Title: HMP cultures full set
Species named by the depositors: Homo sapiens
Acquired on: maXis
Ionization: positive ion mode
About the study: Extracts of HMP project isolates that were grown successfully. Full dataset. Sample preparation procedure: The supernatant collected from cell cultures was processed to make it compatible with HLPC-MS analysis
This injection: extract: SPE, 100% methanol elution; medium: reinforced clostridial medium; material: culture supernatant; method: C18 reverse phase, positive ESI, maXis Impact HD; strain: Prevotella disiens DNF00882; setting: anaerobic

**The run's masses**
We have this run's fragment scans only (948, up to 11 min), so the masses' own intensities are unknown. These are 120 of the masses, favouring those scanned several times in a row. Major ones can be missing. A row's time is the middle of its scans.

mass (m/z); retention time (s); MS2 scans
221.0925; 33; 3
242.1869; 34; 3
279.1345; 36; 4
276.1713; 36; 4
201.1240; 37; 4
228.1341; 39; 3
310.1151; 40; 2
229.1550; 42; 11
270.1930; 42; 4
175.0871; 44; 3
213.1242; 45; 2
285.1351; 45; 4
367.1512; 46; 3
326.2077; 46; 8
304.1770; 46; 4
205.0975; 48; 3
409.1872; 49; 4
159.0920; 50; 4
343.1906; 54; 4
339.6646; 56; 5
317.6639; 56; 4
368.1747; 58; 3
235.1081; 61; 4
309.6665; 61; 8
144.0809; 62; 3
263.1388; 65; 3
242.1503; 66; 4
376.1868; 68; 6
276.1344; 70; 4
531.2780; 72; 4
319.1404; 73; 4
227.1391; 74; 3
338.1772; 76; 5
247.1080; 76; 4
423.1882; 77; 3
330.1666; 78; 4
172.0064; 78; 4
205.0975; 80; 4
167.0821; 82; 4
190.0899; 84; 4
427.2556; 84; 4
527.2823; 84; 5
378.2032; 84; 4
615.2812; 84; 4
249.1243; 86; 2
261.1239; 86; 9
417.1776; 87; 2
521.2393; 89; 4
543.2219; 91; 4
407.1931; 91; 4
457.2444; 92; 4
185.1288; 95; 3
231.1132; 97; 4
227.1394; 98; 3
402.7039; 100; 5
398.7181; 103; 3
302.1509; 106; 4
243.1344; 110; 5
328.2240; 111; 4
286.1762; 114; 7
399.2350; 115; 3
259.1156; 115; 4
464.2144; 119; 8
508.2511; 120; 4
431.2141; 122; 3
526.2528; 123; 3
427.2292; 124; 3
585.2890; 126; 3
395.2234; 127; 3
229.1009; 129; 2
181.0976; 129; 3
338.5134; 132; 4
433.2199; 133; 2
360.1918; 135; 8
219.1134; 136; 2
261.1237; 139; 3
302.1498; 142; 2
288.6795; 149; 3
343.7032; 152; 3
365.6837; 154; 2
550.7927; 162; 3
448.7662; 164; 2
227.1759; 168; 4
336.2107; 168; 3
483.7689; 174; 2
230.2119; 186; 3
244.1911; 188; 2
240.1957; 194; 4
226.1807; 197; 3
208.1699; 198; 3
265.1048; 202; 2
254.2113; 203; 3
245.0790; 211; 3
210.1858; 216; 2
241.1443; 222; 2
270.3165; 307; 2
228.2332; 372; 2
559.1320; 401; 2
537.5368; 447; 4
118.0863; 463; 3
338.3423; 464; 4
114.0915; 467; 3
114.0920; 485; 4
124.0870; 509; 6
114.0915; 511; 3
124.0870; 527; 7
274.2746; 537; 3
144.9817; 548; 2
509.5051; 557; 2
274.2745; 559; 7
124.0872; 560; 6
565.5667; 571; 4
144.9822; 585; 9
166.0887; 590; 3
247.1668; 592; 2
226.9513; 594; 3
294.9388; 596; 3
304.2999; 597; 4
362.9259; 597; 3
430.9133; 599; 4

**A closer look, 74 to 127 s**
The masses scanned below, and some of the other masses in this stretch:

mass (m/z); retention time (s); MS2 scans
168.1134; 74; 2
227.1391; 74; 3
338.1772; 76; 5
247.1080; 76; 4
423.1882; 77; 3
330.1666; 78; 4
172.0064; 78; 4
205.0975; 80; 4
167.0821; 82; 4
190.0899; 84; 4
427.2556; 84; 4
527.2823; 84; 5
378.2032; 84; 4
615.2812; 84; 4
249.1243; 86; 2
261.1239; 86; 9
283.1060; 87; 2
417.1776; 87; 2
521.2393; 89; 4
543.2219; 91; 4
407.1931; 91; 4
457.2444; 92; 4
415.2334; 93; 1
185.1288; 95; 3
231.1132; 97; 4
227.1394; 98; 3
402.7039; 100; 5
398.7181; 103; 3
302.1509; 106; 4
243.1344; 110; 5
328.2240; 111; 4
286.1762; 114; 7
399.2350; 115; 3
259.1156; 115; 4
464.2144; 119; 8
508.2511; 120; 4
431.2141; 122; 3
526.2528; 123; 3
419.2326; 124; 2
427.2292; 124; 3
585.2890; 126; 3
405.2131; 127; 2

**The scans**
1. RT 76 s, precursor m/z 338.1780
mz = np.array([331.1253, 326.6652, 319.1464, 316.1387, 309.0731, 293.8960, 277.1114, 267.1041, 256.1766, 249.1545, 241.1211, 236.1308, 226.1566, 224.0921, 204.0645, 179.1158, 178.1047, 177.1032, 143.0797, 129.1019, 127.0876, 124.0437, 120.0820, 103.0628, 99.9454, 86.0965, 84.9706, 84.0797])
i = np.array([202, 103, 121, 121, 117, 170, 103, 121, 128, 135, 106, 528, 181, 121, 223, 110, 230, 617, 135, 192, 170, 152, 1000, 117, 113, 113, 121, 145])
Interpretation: By mass alone: 127.0876 C6H11N2O+, 86.0965 C5H12N+, 84.0797 C5H10N+.

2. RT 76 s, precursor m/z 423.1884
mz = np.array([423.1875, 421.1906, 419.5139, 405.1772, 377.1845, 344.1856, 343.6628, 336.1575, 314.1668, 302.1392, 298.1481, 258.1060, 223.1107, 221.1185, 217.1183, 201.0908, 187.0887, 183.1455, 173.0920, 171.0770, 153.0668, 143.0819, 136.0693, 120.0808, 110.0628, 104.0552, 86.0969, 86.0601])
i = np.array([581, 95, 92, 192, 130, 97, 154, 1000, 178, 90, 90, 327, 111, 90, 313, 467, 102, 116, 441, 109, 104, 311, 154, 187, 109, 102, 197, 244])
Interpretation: Ion formula probably C19H27N4O7+. Estimated probability 0.57.
Peaks:
86.0601 C4H8NO+
86.0969 C5H12N+
143.0819 C6H11N2O2+
153.0668 C7H9N2O2+
171.0770 C7H11N2O3+
173.0920 C7H13N2O3+
201.0908 C13H13O2+
217.1183 C9H17N2O4+
221.1185 C13H17O3+
223.1107 C16H15O+
302.1392 C17H20NO4+
377.1845 C18H25N4O5+
405.1772 C19H25N4O6+
423.1875 precursor
Possible structures for C19H26N4O7 [M+H]+ (probability):
NC(CO)C(=O)N1CC(O)CC1C(=O)NCC(=O)NC(Cc1ccccc1)C(=O)O (in silico) (0.16)
none of these (0.84)

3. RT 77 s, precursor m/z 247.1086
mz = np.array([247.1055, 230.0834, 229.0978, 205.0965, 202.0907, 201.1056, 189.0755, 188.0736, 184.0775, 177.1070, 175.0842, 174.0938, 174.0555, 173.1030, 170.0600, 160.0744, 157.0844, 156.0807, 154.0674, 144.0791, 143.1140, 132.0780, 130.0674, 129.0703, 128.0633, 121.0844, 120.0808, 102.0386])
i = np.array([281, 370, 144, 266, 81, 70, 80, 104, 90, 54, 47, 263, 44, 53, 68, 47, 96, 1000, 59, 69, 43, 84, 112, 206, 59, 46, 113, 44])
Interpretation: Tentatively O=C(O)C1Cc2c([nH]c3ccccc23)C(CO)N1 (C13H14N2O3, [M+H]+). This scan alone may not settle the call. Estimated probability 0.58.
Peaks:
129.0703 C10H9+
156.0807 C11H10N+
160.0744 C10H10NO+
170.0600 C11H8NO+
174.0555 C10H8NO2+
205.0965 C11H13N2O2+
229.0978 C13H13N2O2+
247.1055 precursor
Possible structures for C13H14N2O3 [M+H]+ (probability):
O=C(O)C1Cc2c([nH]c3ccccc23)C(CO)N1 (0.58)
none of these (0.42)

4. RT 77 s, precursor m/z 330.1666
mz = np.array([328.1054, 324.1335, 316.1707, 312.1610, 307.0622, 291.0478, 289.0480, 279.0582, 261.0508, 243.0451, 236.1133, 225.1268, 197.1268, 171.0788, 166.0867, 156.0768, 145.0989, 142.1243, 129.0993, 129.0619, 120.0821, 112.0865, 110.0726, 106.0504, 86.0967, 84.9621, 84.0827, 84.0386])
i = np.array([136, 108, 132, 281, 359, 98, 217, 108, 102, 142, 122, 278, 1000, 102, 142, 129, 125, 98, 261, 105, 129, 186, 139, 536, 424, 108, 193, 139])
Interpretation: Ion formula probably C14H24N3O6+.

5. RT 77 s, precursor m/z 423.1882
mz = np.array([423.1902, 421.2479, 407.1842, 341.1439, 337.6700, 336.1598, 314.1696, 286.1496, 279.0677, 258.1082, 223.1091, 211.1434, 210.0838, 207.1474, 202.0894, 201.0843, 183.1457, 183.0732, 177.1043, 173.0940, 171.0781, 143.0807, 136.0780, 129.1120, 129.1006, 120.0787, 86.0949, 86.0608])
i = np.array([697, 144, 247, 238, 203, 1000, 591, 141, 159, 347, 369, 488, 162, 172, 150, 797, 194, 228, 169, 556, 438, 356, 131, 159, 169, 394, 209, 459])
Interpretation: Ion formula probably C19H27N4O7+. Estimated probability 0.57.
Peaks:
86.0608 C4H8NO+
143.0807 C6H11N2O2+
171.0781 C10H9N3+•
173.0940 C10H11N3+•
211.1434 C11H19N2O2+
223.1091 C11H15N2O3+
258.1082 C10H16N3O5+
314.1696 C14H24N3O5+
341.1439 C14H21N4O6+
423.1902 precursor
Possible structures for C19H26N4O7 [M+H]+ (probability):
NC(CO)C(=O)N1CC(O)CC1C(=O)NCC(=O)NC(Cc1ccccc1)C(=O)O (in silico) (0.11)
none of these (0.89)

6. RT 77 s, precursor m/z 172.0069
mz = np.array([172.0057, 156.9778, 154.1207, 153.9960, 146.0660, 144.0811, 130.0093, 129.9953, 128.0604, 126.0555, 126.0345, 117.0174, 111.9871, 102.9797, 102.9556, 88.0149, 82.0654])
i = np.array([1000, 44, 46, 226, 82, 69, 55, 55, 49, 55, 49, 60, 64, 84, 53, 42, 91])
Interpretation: Composition C6H6NO3S+; not identified further. This scan alone may not settle the call.

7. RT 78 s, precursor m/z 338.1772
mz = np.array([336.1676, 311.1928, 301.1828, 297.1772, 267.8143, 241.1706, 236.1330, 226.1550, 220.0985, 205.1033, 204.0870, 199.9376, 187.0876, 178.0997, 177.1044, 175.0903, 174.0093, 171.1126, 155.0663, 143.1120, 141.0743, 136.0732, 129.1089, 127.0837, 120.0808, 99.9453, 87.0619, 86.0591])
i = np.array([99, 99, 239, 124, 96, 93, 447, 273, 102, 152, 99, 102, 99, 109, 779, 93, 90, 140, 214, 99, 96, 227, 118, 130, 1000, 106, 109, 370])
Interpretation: By mass alone: 86.0591 C4H8NO+.

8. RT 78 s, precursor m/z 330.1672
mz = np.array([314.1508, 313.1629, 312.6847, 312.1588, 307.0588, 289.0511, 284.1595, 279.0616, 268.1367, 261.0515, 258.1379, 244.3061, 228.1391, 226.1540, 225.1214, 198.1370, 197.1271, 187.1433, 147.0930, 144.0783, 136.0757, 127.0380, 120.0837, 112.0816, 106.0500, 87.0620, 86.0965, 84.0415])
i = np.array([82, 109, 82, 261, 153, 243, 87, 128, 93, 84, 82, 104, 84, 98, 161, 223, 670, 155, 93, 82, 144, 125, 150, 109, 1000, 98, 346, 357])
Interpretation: Ion formula probably C14H24N3O6+. Estimated probability 0.57.
Peaks:
86.0965 C5H12N+
106.0500 C3H8NO3+
127.0380 C6H7O3+
136.0757 C8H10NO+
187.1433 C9H19N2O2+
197.1271 C10H17N2O2+
226.1540 C11H20N3O2+
284.1595 C13H22N3O4+

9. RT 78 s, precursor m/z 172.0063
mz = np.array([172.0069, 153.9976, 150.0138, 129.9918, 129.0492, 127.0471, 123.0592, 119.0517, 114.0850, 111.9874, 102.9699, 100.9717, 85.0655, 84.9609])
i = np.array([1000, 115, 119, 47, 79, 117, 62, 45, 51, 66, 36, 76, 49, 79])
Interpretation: Composition C6H6NO3S+; not identified further. This scan alone may not settle the call.

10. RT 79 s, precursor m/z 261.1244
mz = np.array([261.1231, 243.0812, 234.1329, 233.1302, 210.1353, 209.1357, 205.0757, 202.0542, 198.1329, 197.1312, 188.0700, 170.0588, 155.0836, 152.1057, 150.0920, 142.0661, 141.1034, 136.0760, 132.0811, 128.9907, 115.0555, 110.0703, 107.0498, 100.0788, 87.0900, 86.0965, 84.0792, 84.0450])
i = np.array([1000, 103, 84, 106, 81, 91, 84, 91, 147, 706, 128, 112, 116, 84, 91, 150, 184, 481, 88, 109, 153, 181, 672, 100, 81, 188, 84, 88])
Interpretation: Ion formula probably C14H17N2O3+.

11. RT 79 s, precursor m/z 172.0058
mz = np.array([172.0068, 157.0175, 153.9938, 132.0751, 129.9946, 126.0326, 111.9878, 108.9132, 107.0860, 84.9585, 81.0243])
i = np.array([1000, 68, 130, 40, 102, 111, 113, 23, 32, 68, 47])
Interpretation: Composition C6H6NO3S+; not identified further. This scan alone may not settle the call.

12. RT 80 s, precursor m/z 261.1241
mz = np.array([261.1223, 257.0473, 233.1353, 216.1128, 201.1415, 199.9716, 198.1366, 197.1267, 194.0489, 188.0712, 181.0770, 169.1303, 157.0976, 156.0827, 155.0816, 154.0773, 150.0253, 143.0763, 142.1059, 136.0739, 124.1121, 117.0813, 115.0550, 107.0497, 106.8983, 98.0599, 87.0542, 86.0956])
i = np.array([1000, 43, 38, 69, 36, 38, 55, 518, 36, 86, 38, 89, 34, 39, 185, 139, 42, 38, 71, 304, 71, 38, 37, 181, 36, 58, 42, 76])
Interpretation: Composition C14H17N2O3+; not identified further.

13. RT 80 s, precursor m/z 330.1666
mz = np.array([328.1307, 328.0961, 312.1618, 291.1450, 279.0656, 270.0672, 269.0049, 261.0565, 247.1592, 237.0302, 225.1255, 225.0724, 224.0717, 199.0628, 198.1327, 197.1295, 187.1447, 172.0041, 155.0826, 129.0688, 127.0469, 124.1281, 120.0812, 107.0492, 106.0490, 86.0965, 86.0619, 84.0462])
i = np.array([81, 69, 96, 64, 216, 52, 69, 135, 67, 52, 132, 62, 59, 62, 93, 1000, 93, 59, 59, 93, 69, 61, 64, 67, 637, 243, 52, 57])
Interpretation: Ion formula probably C14H24N3O6+. Estimated probability 0.54.
Peaks:
86.0965 C5H12N+
106.0490 C3H8NO3+
107.0492 C7H7O+
129.0688 C10H9+
155.0826 C7H11N2O2+
187.1447 C9H19N2O2+
197.1295 C10H17N2O2+

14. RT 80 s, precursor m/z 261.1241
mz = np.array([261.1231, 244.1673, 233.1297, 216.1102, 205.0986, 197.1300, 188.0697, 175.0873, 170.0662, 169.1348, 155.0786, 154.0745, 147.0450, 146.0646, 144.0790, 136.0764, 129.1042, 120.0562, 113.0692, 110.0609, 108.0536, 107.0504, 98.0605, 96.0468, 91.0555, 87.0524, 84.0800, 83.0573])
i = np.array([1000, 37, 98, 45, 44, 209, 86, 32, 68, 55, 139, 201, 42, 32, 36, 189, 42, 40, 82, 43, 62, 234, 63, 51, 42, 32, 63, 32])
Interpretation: [M+H]+ of C14H16N2O3; probably cyclo(tyrosyl-prolyl), O=C1NC(Cc2ccc(O)cc2)C(=O)N2CCCC12 or a near isomer.

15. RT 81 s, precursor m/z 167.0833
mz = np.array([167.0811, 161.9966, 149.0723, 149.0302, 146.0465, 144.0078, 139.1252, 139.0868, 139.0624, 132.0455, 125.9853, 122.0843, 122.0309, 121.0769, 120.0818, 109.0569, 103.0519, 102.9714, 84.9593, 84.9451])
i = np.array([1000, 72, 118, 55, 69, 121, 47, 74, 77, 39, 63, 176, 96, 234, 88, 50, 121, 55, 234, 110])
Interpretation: Precursor loses H2O to 149.0723, H2O + NH3 to 132.0455, CH2O2 to 121.0769.

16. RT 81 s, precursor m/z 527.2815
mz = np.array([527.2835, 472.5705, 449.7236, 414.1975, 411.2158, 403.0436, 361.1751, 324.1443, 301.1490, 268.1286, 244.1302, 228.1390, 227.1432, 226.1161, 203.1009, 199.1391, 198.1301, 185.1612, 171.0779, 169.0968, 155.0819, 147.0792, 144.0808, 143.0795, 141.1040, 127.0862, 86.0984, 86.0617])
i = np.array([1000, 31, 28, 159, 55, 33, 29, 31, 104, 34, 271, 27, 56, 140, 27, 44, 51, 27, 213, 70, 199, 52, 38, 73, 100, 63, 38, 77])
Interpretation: Ion formula probably C23H39N6O8+. Estimated probability 0.62.
Peaks:
127.0862 C6H11N2O+
144.0808 C10H10N+
155.0819 C7H11N2O2+
169.0968 C8H13N2O2+
171.0779 C10H9N3+•
227.1432 C16H19O+
228.1390 C15H18NO+
244.1302 C10H18N3O4+
268.1286 C12H18N3O4+
301.1490 C12H21N4O5+
324.1443 C16H22NO6+
361.1751 C19H25N2O5+
411.2158 C21H27N6O3+
414.1975 C17H28N5O7+
527.2835 precursor

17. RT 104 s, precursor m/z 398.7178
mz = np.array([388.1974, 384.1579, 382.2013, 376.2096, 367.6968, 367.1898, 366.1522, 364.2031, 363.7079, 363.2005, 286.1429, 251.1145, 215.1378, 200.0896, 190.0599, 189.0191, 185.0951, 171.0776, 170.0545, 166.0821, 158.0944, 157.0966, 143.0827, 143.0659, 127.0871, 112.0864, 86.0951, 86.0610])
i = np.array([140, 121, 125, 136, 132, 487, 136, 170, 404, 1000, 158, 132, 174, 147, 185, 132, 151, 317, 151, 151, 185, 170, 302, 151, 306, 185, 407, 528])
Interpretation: By mass alone: 127.0871 C6H11N2O+, 86.0610 C4H8NO+.

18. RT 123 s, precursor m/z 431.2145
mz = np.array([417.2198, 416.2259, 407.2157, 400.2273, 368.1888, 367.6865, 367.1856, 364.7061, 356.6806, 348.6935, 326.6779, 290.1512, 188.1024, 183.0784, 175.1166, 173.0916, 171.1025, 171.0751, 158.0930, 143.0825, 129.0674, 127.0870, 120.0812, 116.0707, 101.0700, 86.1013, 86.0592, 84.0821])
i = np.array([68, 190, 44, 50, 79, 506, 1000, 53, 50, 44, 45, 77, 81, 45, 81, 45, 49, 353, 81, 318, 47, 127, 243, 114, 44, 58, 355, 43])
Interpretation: Ion formula probably C18H31N4O8+. This scan alone may not settle the call.

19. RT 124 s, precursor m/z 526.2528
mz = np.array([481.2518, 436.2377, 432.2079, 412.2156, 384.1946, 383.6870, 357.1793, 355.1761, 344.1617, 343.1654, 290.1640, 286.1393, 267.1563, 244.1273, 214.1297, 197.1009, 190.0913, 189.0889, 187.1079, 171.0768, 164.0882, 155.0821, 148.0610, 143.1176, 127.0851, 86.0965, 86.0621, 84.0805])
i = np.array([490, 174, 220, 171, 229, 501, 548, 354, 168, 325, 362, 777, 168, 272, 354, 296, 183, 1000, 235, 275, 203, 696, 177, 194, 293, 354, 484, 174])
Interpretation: By mass alone: 86.0965 C5H12N+, 84.0805 C5H10N+.

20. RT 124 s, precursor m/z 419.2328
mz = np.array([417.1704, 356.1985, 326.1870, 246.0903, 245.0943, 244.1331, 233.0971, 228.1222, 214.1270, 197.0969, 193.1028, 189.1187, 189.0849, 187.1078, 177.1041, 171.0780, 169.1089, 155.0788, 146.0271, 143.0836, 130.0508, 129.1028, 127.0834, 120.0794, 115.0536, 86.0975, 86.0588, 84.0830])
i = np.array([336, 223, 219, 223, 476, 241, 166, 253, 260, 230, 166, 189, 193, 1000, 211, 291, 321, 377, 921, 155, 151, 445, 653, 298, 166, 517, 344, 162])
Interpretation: By mass alone: 129.1028 C6H13N2O+, 86.0975 C5H12N+, 86.0588 C4H8NO+.

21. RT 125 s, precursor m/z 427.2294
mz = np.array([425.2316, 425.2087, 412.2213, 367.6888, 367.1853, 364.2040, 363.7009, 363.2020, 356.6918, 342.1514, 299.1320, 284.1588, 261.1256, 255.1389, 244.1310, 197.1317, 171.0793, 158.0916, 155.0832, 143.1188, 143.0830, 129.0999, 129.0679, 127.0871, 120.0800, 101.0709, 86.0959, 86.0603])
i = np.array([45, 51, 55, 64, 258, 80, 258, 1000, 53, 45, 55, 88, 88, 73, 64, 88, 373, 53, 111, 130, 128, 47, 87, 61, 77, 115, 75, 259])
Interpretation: By mass alone: 143.1188 C7H15N2O+, 127.0871 C6H11N2O+, 101.0709 C4H9N2O+, 86.0959 C5H12N+, 86.0603 C4H8NO+.

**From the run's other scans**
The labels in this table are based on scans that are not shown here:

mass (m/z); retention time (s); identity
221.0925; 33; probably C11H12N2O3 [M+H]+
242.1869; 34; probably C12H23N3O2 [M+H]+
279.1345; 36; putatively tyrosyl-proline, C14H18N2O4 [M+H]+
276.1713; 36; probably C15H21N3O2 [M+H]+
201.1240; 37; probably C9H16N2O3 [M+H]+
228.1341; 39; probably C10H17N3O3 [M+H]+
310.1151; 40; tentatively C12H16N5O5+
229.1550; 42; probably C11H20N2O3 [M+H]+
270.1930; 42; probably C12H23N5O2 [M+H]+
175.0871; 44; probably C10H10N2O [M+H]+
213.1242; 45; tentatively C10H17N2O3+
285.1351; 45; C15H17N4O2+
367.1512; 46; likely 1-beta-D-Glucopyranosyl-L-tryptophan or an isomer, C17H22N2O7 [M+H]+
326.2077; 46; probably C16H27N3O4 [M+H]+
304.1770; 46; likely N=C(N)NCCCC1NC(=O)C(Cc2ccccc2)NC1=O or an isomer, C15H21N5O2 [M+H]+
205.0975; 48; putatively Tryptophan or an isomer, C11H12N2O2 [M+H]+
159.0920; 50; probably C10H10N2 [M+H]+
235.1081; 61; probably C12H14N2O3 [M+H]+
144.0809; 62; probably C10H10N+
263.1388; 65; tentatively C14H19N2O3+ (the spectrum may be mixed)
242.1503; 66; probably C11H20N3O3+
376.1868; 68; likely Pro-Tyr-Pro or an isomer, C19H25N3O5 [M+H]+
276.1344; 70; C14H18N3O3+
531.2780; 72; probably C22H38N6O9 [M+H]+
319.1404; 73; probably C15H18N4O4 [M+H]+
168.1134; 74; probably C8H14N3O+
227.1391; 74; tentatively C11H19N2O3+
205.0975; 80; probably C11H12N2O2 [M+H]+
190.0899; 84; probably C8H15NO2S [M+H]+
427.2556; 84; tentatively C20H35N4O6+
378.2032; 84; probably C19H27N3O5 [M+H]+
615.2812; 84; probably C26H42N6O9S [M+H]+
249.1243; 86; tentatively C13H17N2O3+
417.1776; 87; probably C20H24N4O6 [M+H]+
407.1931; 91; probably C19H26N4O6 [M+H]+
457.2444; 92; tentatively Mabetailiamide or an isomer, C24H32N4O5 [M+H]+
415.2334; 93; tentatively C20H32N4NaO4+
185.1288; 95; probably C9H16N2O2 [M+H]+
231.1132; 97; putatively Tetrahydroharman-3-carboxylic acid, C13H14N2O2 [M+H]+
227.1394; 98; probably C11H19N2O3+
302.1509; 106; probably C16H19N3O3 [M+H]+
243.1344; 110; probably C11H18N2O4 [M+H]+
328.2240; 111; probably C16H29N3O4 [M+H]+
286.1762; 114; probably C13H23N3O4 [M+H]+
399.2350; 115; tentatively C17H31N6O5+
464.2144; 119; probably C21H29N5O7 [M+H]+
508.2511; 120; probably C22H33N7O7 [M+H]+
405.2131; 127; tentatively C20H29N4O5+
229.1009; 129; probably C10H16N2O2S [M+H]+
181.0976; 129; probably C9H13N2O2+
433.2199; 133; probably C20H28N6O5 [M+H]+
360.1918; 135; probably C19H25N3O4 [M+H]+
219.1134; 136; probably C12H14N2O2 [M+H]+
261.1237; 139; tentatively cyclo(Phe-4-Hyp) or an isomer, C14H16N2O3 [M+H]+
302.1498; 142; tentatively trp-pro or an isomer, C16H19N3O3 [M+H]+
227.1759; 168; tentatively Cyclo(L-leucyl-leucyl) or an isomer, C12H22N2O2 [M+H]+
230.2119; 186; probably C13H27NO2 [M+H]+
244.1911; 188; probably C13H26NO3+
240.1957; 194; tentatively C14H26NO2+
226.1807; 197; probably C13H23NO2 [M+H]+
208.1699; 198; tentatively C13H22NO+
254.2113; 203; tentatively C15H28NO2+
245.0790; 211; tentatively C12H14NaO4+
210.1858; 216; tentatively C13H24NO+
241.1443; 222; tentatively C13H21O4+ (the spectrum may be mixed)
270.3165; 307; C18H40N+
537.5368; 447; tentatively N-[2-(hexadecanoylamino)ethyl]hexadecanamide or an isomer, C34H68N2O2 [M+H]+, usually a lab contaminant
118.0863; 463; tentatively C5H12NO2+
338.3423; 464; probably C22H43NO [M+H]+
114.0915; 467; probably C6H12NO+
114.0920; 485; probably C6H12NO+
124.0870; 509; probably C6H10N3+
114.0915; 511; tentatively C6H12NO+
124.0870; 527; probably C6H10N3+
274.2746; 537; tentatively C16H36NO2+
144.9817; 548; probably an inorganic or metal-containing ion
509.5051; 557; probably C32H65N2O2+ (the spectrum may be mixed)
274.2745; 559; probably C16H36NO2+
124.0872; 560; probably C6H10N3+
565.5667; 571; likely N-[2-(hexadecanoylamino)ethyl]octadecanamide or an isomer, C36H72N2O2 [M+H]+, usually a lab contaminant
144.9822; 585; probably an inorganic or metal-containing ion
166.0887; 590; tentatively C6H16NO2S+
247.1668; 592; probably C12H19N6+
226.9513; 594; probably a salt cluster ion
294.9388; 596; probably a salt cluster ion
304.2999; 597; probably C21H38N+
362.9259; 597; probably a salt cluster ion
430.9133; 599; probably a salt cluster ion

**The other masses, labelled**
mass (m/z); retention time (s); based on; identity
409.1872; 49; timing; probably [2M+H]+ of the molecule that gives 205.0975 (putatively Tryptophan or an isomer)
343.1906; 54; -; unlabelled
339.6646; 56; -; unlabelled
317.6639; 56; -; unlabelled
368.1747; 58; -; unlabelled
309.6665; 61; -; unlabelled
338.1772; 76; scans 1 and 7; unlabelled
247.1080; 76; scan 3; tentatively O=C(O)C1Cc2c([nH]c3ccccc23)C(CO)N1, C13H14N2O3 [M+H]+
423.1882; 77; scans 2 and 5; tentatively C19H27N4O7+
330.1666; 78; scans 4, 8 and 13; tentatively C14H24N3O6+
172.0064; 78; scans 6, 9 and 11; probably C6H6NO3S+
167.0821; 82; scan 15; unlabelled
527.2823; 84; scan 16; tentatively C23H39N6O8+
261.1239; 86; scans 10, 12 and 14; likely cyclo(tyrosyl-prolyl) or an isomer, C14H16N2O3 [M+H]+
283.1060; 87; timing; probably [M+Na]+ of the molecule that gives 261.1239 (likely cyclo(tyrosyl-prolyl) or an isomer)
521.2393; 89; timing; probably [2M+H]+ of the molecule that gives 261.1239 (likely cyclo(tyrosyl-prolyl) or an isomer)
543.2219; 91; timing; probably [2M+Na]+ of the molecule that gives 261.1239 (likely cyclo(tyrosyl-prolyl) or an isomer)
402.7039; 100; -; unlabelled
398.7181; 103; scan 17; unlabelled
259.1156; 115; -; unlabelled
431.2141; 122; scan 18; tentatively C18H31N4O8+
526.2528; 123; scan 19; unlabelled
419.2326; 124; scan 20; unlabelled
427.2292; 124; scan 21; unlabelled
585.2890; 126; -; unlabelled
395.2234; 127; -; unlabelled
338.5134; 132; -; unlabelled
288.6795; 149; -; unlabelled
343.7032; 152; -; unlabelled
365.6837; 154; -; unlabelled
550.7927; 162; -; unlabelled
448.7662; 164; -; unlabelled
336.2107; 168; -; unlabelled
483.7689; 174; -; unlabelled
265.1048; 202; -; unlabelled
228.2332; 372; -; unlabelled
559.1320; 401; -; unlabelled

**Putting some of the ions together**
- At 48 s, 2 masses probably come from one molecule, putatively Tryptophan or an isomer (C11H12N2O2): 205.0975 [M+H]+ and 409.1872 [2M+H]+.
- At 86 s, 4 masses probably come from one molecule, likely cyclo(tyrosyl-prolyl) or an isomer (C14H16N2O3): 261.1239 [M+H]+, 283.1060 [M+Na]+, 521.2393 [2M+H]+ and 543.2219 [2M+Na]+.